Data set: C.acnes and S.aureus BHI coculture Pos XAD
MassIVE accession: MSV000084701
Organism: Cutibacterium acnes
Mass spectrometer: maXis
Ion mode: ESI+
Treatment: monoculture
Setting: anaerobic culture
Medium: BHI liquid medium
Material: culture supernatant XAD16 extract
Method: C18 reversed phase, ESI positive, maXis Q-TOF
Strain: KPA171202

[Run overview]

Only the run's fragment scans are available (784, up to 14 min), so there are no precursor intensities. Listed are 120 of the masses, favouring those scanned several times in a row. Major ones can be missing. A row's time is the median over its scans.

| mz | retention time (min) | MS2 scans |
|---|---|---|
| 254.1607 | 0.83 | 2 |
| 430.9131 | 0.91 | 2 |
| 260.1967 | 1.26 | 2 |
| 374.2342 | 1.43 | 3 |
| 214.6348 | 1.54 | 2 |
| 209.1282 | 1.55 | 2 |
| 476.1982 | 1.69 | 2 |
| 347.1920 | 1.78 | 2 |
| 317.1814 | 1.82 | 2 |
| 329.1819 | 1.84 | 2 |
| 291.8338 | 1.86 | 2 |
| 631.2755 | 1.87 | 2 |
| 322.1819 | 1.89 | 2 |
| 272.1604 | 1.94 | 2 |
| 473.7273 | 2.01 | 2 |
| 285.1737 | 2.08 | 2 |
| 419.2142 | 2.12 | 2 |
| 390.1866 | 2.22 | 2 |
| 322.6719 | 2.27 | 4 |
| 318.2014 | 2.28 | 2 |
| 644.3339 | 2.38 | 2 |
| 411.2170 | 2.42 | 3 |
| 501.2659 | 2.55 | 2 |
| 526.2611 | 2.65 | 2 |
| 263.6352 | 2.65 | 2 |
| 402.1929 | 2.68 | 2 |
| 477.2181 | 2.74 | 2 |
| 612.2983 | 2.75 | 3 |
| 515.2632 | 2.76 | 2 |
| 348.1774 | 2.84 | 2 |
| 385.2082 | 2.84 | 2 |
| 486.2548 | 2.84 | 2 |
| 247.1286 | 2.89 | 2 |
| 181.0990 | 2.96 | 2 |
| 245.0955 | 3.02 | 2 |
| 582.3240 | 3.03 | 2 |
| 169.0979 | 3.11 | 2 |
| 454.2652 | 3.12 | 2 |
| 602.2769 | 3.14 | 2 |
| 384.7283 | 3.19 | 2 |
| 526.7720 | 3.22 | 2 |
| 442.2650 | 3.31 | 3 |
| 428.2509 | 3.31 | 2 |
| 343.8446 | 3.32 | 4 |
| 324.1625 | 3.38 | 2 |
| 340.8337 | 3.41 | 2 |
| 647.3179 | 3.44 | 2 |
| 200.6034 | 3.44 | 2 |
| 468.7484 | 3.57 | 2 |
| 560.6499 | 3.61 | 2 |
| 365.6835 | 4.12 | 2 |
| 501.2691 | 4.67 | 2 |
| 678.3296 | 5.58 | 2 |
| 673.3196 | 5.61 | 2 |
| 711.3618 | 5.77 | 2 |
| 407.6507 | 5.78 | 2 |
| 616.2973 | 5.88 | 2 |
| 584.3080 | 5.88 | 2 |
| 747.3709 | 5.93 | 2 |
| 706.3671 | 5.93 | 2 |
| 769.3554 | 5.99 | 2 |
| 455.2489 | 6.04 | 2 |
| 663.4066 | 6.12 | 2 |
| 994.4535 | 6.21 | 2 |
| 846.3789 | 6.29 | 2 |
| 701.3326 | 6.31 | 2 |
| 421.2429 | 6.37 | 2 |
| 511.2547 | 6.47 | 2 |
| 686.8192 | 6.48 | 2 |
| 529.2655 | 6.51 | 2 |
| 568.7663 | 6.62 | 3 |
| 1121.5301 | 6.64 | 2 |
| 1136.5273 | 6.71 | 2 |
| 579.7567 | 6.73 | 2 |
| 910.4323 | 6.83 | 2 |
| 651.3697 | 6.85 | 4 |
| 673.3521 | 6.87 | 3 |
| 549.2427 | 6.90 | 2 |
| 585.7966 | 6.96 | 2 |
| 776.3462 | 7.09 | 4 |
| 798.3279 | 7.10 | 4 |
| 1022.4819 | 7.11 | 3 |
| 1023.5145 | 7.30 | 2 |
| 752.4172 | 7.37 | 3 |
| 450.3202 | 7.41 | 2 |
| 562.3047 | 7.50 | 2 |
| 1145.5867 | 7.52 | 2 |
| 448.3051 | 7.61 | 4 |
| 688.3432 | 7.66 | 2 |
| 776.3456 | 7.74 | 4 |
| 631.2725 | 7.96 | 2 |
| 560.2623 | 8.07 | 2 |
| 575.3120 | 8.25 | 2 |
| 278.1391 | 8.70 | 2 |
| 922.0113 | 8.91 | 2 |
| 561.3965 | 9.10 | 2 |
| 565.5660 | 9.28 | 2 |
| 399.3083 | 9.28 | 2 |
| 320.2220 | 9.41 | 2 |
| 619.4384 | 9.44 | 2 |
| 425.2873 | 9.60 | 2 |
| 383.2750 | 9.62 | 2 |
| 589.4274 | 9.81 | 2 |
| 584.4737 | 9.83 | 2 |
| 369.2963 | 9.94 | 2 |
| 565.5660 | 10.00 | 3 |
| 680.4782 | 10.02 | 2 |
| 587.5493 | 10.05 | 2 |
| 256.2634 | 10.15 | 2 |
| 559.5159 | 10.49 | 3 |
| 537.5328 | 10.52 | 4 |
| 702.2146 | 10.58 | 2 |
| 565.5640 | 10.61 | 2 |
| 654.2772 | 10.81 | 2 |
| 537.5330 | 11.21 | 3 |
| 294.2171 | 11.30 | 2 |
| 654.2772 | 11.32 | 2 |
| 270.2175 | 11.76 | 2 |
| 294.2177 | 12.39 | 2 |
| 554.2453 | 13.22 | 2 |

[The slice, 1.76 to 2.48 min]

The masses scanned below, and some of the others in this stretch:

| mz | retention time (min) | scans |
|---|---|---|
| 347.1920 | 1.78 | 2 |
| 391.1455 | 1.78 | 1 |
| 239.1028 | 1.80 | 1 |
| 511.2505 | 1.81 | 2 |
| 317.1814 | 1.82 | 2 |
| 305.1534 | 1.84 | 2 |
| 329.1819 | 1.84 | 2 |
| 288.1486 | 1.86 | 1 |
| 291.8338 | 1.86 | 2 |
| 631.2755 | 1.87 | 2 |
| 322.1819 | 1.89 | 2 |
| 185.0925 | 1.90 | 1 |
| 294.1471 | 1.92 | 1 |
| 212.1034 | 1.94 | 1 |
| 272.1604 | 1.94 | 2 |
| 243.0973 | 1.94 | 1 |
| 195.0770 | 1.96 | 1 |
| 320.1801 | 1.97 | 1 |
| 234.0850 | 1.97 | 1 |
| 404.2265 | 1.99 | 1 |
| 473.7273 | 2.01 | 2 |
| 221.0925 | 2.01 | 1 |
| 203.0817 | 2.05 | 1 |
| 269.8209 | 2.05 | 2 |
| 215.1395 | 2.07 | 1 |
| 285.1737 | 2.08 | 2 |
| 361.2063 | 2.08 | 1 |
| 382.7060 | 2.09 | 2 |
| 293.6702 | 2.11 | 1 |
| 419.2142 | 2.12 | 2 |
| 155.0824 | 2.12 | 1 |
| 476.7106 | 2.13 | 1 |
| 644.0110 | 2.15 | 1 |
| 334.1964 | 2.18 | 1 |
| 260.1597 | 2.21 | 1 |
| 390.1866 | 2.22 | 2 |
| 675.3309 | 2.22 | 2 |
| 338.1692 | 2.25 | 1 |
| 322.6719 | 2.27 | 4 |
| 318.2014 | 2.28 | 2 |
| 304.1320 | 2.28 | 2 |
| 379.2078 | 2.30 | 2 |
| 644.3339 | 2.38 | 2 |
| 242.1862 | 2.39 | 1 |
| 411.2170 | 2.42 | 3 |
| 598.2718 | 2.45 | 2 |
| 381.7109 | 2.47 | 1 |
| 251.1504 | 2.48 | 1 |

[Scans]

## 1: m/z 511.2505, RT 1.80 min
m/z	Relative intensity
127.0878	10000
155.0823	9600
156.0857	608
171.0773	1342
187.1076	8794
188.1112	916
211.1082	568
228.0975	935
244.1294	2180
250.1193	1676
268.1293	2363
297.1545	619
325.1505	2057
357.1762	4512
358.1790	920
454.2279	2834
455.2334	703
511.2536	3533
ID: Tentatively CC(NC(=O)C1CCCN1C(=O)CNC(=O)C1CC(O)CN1C(=O)C1CCCN1C(=O)CN)C(=O)O or a related isomer (C22H34N6O8, [M+H]+). Class: Polypeptides.
Assigned peaks:
  127.0878 C6H11N2O+
  155.0823 C7H11N2O2+
  171.0773 C7H11N2O3+
  187.1076 C8H15N2O3+
  211.1082 C10H15N2O3+
  244.1294 C10H18N3O4+
  250.1193 C12H16N3O3+
  268.1293 C12H18N3O4+
  325.1505 C14H21N4O5+
  511.2536 C22H35N6O8+ precursor

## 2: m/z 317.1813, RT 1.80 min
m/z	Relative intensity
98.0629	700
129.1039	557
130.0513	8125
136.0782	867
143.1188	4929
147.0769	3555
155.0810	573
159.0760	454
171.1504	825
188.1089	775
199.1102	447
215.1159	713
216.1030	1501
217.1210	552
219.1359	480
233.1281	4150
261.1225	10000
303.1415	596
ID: Likely formula C13H24N4O5 ([M+H]+, ion C13H25N4O5+).
Assigned peaks:
  130.0513 C5H8NO3+
  143.1188 C7H15N2O+
  147.0769 C5H11N2O3+
  159.0760 C6H11N2O3+
  171.1504 C9H19N2O+
  188.1089 C12H14NO+
  219.1359 C9H19N2O4+ (C4H6N2O lost)

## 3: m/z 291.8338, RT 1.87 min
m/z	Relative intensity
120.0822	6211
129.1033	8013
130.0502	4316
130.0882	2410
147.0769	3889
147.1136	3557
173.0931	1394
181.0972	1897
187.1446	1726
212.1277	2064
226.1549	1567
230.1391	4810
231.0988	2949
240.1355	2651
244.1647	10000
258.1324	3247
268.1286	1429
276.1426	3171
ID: Unknown.

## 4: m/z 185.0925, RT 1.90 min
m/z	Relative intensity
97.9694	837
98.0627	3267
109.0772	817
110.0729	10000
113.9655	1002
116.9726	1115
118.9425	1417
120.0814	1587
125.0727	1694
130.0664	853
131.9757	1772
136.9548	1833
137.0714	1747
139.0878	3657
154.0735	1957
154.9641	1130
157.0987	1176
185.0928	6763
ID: Tentative composition C8H13N2O3+.
Assigned peaks:
  109.0772 C6H9N2+ (C2H4O3 lost)
  137.0714 C7H9N2O+ (CH4O2 lost)
  139.0878 C7H11N2O+ (CH2O2 lost)
  154.0735 C7H10N2O2+•
  157.0987 C7H13N2O2+ (CO lost)
  185.0928 C8H13N2O3+ precursor

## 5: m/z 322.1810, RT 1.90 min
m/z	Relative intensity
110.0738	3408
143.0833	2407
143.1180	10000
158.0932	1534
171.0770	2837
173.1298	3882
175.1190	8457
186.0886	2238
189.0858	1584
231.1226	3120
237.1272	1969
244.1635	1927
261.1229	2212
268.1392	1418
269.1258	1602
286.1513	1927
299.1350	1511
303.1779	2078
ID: Unknown.

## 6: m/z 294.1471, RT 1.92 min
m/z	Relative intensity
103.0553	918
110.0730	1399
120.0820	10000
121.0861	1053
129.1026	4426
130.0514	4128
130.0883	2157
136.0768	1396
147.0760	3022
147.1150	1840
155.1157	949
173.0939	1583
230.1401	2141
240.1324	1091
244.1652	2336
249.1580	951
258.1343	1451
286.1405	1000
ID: Candidate ion formulas, none certain: C11H24N3O4S+ 0.12. Low-mass fragments fit 147.0760 C5H11N2O3+, 136.0768 C8H10NO+, 130.0514 C5H8NO3+, 120.0820 C8H10N+, 103.0553 C8H7+. Possible markers: 120.0820 (phenylalanine immonium).

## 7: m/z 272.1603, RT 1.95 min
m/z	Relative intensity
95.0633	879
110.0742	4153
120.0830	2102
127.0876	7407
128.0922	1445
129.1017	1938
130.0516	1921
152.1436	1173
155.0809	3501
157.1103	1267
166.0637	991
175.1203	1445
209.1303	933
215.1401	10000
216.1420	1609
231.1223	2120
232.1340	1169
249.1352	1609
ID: Likely formula C12H21N3O4 ([M+H]+, ion C12H22N3O4+).
Assigned peaks:
  127.0876 C6H11N2O+
  129.1017 C6H13N2O+
  152.1436 C10H18N+
  209.1303 C11H17N2O2+ (CH5NO2 lost)
  215.1401 C10H19N2O3+ (C2H3NO lost)
Chance of each structure for C12H21N3O4 [M+H]+:
  Gly-Pro-Val, CC(C)C(NC(=O)C1CCCN1C(=O)CN)C(=O)O (0.29)
  other (0.71)

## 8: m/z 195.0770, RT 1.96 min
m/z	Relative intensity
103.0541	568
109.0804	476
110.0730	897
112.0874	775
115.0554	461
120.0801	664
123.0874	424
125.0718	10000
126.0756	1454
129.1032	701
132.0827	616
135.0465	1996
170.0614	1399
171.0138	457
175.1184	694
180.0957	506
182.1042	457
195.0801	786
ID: Likely formula C9H10N2O3 ([M+H]+, ion C9H11N2O3+). This scan alone may not settle the call.
Assigned peaks:
  103.0541 C8H7+ (CH4N2O3 lost)
  125.0718 C6H9N2O+ (C3H2O2 lost)

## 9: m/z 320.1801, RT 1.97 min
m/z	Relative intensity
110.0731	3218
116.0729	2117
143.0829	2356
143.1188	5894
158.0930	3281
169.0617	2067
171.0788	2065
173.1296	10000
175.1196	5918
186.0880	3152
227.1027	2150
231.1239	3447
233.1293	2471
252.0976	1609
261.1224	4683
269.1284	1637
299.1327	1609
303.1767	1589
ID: Low-mass fragments fit 143.1188 C7H15N2O+.

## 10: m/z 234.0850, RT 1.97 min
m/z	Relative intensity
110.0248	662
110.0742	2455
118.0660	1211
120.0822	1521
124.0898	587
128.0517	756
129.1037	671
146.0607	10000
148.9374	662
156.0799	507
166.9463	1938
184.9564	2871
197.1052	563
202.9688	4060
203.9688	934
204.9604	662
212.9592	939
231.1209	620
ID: Likely formula C9H13N3O3 ([M+Na]+, ion C9H13N3NaO3+). Class: Carboxylic acids and derivatives. This ion alone may not settle the call.
Assigned peaks:
  110.0248 C5H4NO2+
  118.0660 C8H8N+
  120.0822 C8H10N+
  129.1037 C6H13N2O+
  146.0607 C9H8NO+

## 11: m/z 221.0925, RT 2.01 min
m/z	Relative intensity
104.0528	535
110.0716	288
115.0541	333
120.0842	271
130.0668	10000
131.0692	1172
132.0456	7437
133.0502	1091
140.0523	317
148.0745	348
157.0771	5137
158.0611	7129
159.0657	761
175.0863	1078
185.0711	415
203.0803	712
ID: Likely formula C11H12N2O3 ([M+H]+, ion C11H13N2O3+). This scan alone may not settle the call.
Assigned peaks:
  132.0456 C8H6NO+ (C3H7NO2 lost)
  157.0771 C10H9N2+ (CH2O2 + H2O lost)
  158.0611 C10H8NO+ (CH5NO2 lost)
  175.0863 C10H11N2O+ (CH2O2 lost)
  185.0711 C11H9N2O+ (2 H2O lost)
Chance of each structure for C11H12N2O3 [M+H]+:
  Oxindolylalanine, NC(CC1C(=O)Nc2ccccc21)C(=O)O (0.44)
  2-amino-3-(3-hydroxyindol-3-yl)propanoic acid, NC(CC1(O)C=Nc2ccccc21)C(=O)O (0.03)
  other (0.53)

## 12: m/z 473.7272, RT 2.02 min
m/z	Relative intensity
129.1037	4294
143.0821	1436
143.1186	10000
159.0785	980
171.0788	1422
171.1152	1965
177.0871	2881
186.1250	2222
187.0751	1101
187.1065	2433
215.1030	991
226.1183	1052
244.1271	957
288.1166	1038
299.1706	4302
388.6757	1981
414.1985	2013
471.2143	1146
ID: Low-mass fragments fit 129.1037 C6H13N2O+.

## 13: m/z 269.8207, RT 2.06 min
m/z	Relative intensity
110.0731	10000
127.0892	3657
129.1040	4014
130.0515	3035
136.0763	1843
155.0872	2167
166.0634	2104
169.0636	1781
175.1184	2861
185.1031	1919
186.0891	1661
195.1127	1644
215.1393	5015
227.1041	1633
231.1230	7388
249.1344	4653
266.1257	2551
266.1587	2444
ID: Unknown.

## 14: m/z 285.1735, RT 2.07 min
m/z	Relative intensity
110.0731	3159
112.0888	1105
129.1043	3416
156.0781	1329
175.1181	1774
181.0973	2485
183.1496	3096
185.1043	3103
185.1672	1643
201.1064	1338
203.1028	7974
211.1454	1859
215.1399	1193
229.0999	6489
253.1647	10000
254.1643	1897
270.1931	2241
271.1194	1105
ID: Unassigned.

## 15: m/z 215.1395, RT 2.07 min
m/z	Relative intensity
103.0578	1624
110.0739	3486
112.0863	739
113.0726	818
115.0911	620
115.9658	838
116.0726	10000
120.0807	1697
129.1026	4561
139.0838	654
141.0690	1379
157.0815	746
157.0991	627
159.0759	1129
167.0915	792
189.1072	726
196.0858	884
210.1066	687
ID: Tentative composition C10H19N2O3+. Possibly formed in the source. Some main peaks are unassigned, so the spectrum may be mixed.

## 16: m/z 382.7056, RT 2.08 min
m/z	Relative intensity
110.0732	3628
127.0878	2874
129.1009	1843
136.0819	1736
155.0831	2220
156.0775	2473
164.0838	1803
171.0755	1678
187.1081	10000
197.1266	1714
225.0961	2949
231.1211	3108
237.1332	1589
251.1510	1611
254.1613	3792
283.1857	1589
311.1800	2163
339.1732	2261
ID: Low-mass fragments fit 127.0878 C6H11N2O+.

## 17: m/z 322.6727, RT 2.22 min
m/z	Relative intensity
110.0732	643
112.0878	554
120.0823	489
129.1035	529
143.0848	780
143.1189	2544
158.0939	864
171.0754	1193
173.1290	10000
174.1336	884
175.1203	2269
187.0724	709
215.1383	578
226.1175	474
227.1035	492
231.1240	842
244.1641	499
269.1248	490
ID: Unassigned.

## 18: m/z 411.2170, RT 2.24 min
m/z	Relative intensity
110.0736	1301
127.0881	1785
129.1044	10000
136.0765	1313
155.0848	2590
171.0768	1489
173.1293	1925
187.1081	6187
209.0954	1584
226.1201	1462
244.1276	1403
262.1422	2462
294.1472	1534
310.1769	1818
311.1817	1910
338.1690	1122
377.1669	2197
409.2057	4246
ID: Low-mass fragments fit 171.0768 C7H11N2O3+, 136.0765 C8H10NO+, 127.0881 C6H11N2O+.

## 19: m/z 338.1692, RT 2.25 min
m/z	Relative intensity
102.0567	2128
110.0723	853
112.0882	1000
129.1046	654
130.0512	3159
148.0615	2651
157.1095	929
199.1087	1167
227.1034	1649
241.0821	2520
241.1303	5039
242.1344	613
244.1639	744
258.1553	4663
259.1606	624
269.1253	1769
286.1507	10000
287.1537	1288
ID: Low-mass fragments fit 130.0512 C5H8NO3+.

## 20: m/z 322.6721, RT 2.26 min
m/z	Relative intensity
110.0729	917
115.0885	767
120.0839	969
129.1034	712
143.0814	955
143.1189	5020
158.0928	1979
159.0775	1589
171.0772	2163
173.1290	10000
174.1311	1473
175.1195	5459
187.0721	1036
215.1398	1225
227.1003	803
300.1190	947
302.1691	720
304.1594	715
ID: Unassigned.

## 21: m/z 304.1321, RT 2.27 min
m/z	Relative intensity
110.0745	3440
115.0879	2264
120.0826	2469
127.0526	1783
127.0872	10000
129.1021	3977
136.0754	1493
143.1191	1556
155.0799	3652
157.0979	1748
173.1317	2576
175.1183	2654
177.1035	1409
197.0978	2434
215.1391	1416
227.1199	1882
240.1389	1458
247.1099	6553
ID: Tentative composition C12H22N3O4S+.

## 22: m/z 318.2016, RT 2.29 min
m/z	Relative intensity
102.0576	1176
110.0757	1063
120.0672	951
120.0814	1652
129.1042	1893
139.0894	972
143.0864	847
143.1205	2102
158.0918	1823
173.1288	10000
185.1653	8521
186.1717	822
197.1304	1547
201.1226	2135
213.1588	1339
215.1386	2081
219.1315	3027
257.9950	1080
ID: Tentative composition C14H28N3O5+. This scan alone may not settle the call.
Assigned peaks:
  120.0814 C8H10N+
  143.0864 C11H11+
  173.1288 C8H17N2O2+
  185.1653 C10H21N2O+
  197.1304 C10H17N2O2+
  215.1386 C10H19N2O3+
Chance of each structure for C14H27N3O5 [M+H]+:
  Ser-Leu-Val, CC(C)CC(NC(=O)C(N)CO)C(=O)NC(C(=O)O)C(C)C (0.10)
  Val-Leu-Ser, CC(C)CC(NC(=O)C(N)C(C)C)C(=O)NC(CO)C(=O)O (0.09)
  Val-Ile-Ser, CCC(C)C(NC(=O)C(N)C(C)C)C(=O)NC(CO)C(=O)O (0.04)
  Ile-Val-Ser, CCC(C)C(N)C(=O)NC(C(=O)NC(CO)C(=O)O)C(C)C (0.04)
  Ser-Ile-Val, CCC(C)C(NC(=O)C(N)CO)C(=O)NC(C(=O)O)C(C)C (0.04)
  other (0.69)

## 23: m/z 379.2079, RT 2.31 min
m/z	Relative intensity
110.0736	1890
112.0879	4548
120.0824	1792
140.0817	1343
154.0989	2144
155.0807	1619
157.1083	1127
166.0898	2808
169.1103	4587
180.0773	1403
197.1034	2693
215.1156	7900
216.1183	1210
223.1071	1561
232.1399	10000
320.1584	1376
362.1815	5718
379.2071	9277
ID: Candidate ion formulas, none certain: C17H27N6O4+ 0.12. Low-mass fragments fit 157.1083 C6H13N4O+, 140.0817 C6H10N3O+.

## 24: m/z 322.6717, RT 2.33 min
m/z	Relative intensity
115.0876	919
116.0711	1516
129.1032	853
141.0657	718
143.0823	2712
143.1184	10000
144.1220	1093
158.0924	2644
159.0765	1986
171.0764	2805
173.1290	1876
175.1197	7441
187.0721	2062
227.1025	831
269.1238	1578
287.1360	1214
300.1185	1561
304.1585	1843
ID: Low-mass fragments fit 116.0711 C5H10NO2+, 115.0876 C5H11N2O+.

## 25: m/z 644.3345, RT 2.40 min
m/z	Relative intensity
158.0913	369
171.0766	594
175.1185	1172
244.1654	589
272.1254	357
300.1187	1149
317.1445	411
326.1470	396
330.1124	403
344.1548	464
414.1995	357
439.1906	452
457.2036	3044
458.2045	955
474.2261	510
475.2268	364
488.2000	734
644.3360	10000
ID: Likely formula C26H45N9O10 ([M+H]+, ion C26H46N9O10+).
Assigned peaks:
  171.0766 C7H11N2O3+
  414.1995 C17H28N5O7+
  475.2268 C17H31N8O8+
  488.2000 C19H30N5O10+
  644.3360 C26H46N9O10+ precursor

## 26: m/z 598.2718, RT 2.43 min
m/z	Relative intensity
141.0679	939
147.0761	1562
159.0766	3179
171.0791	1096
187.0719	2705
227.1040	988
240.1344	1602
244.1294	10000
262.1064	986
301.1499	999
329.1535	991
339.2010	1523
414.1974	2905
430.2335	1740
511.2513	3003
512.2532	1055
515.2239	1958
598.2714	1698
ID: Low-mass fragments fit 159.0766 C6H11N2O3+, 147.0761 C5H11N2O3+.

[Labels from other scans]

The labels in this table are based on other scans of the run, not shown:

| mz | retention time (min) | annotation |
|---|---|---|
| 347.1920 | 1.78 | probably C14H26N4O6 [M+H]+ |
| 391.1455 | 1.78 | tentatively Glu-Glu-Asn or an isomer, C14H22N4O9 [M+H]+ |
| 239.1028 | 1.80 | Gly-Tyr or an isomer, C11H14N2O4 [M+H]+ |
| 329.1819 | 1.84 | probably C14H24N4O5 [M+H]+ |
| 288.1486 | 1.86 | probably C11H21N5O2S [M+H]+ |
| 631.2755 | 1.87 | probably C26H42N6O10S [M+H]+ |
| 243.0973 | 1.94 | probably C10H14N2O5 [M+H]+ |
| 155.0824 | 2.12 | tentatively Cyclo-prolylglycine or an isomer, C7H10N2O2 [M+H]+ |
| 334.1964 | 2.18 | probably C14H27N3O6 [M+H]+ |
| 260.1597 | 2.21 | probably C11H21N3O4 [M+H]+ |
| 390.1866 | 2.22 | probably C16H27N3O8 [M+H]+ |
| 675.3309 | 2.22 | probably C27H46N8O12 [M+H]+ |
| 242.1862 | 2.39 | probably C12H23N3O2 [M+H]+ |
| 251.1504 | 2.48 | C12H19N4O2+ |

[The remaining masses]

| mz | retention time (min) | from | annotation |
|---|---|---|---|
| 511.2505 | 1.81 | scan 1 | tentatively CC(NC(=O)C1CCCN1C(=O)CNC(=O)C1CC(O)CN1C(=O)C1CCCN1C(=O)CN)C(=O)O or an isomer, C22H34N6O8 [M+H]+ |
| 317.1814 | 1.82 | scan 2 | probably C13H24N4O5 [M+H]+ |
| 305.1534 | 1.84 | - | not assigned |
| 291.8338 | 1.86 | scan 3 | not assigned |
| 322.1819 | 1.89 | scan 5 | not assigned |
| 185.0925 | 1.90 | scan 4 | tentatively C8H13N2O3+ |
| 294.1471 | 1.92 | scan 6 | not assigned |
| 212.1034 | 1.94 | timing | probably [M+NH4]+ of the molecule that gives 195.0770 (C9H10N2O3) |
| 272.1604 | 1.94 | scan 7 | probably C12H21N3O4 [M+H]+ |
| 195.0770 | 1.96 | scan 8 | probably C9H10N2O3 [M+H]+ |
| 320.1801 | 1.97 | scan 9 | not assigned |
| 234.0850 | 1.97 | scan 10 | probably C9H13N3O3 [M+Na]+ |
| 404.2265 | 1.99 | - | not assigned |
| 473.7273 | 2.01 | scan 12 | not assigned |
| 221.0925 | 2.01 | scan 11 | probably C11H12N2O3 [M+H]+ |
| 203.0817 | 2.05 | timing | probably [M+H-H2O]+ of the molecule that gives 221.0925 (C11H12N2O3) |
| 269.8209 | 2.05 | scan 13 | not assigned |
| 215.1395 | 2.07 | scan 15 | tentatively C10H19N2O3+ (the spectrum may be mixed) |
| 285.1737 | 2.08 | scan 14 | not assigned |
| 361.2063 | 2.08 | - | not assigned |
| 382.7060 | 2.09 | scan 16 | not assigned |
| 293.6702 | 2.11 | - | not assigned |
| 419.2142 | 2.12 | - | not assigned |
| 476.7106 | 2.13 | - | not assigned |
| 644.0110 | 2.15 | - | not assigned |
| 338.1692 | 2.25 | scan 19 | not assigned |
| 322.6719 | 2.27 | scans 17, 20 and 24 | not assigned |
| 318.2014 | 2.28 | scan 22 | tentatively C14H28N3O5+ |
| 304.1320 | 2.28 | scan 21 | tentatively C12H22N3O4S+ |
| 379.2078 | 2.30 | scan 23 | not assigned |
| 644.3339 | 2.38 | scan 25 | probably C26H45N9O10 [M+H]+ |
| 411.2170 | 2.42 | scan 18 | not assigned |
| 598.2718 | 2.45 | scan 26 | not assigned |
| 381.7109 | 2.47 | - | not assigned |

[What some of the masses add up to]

- At 1.96 min, 2 masses probably come from one molecule, C9H10N2O3: 195.0770 [M+H]+ and 212.1034 [M+NH4]+.
- At 2.01 min, 2 masses probably come from one molecule, C11H12N2O3: 221.0925 [M+H]+ and 203.0817 [M+H-H2O]+.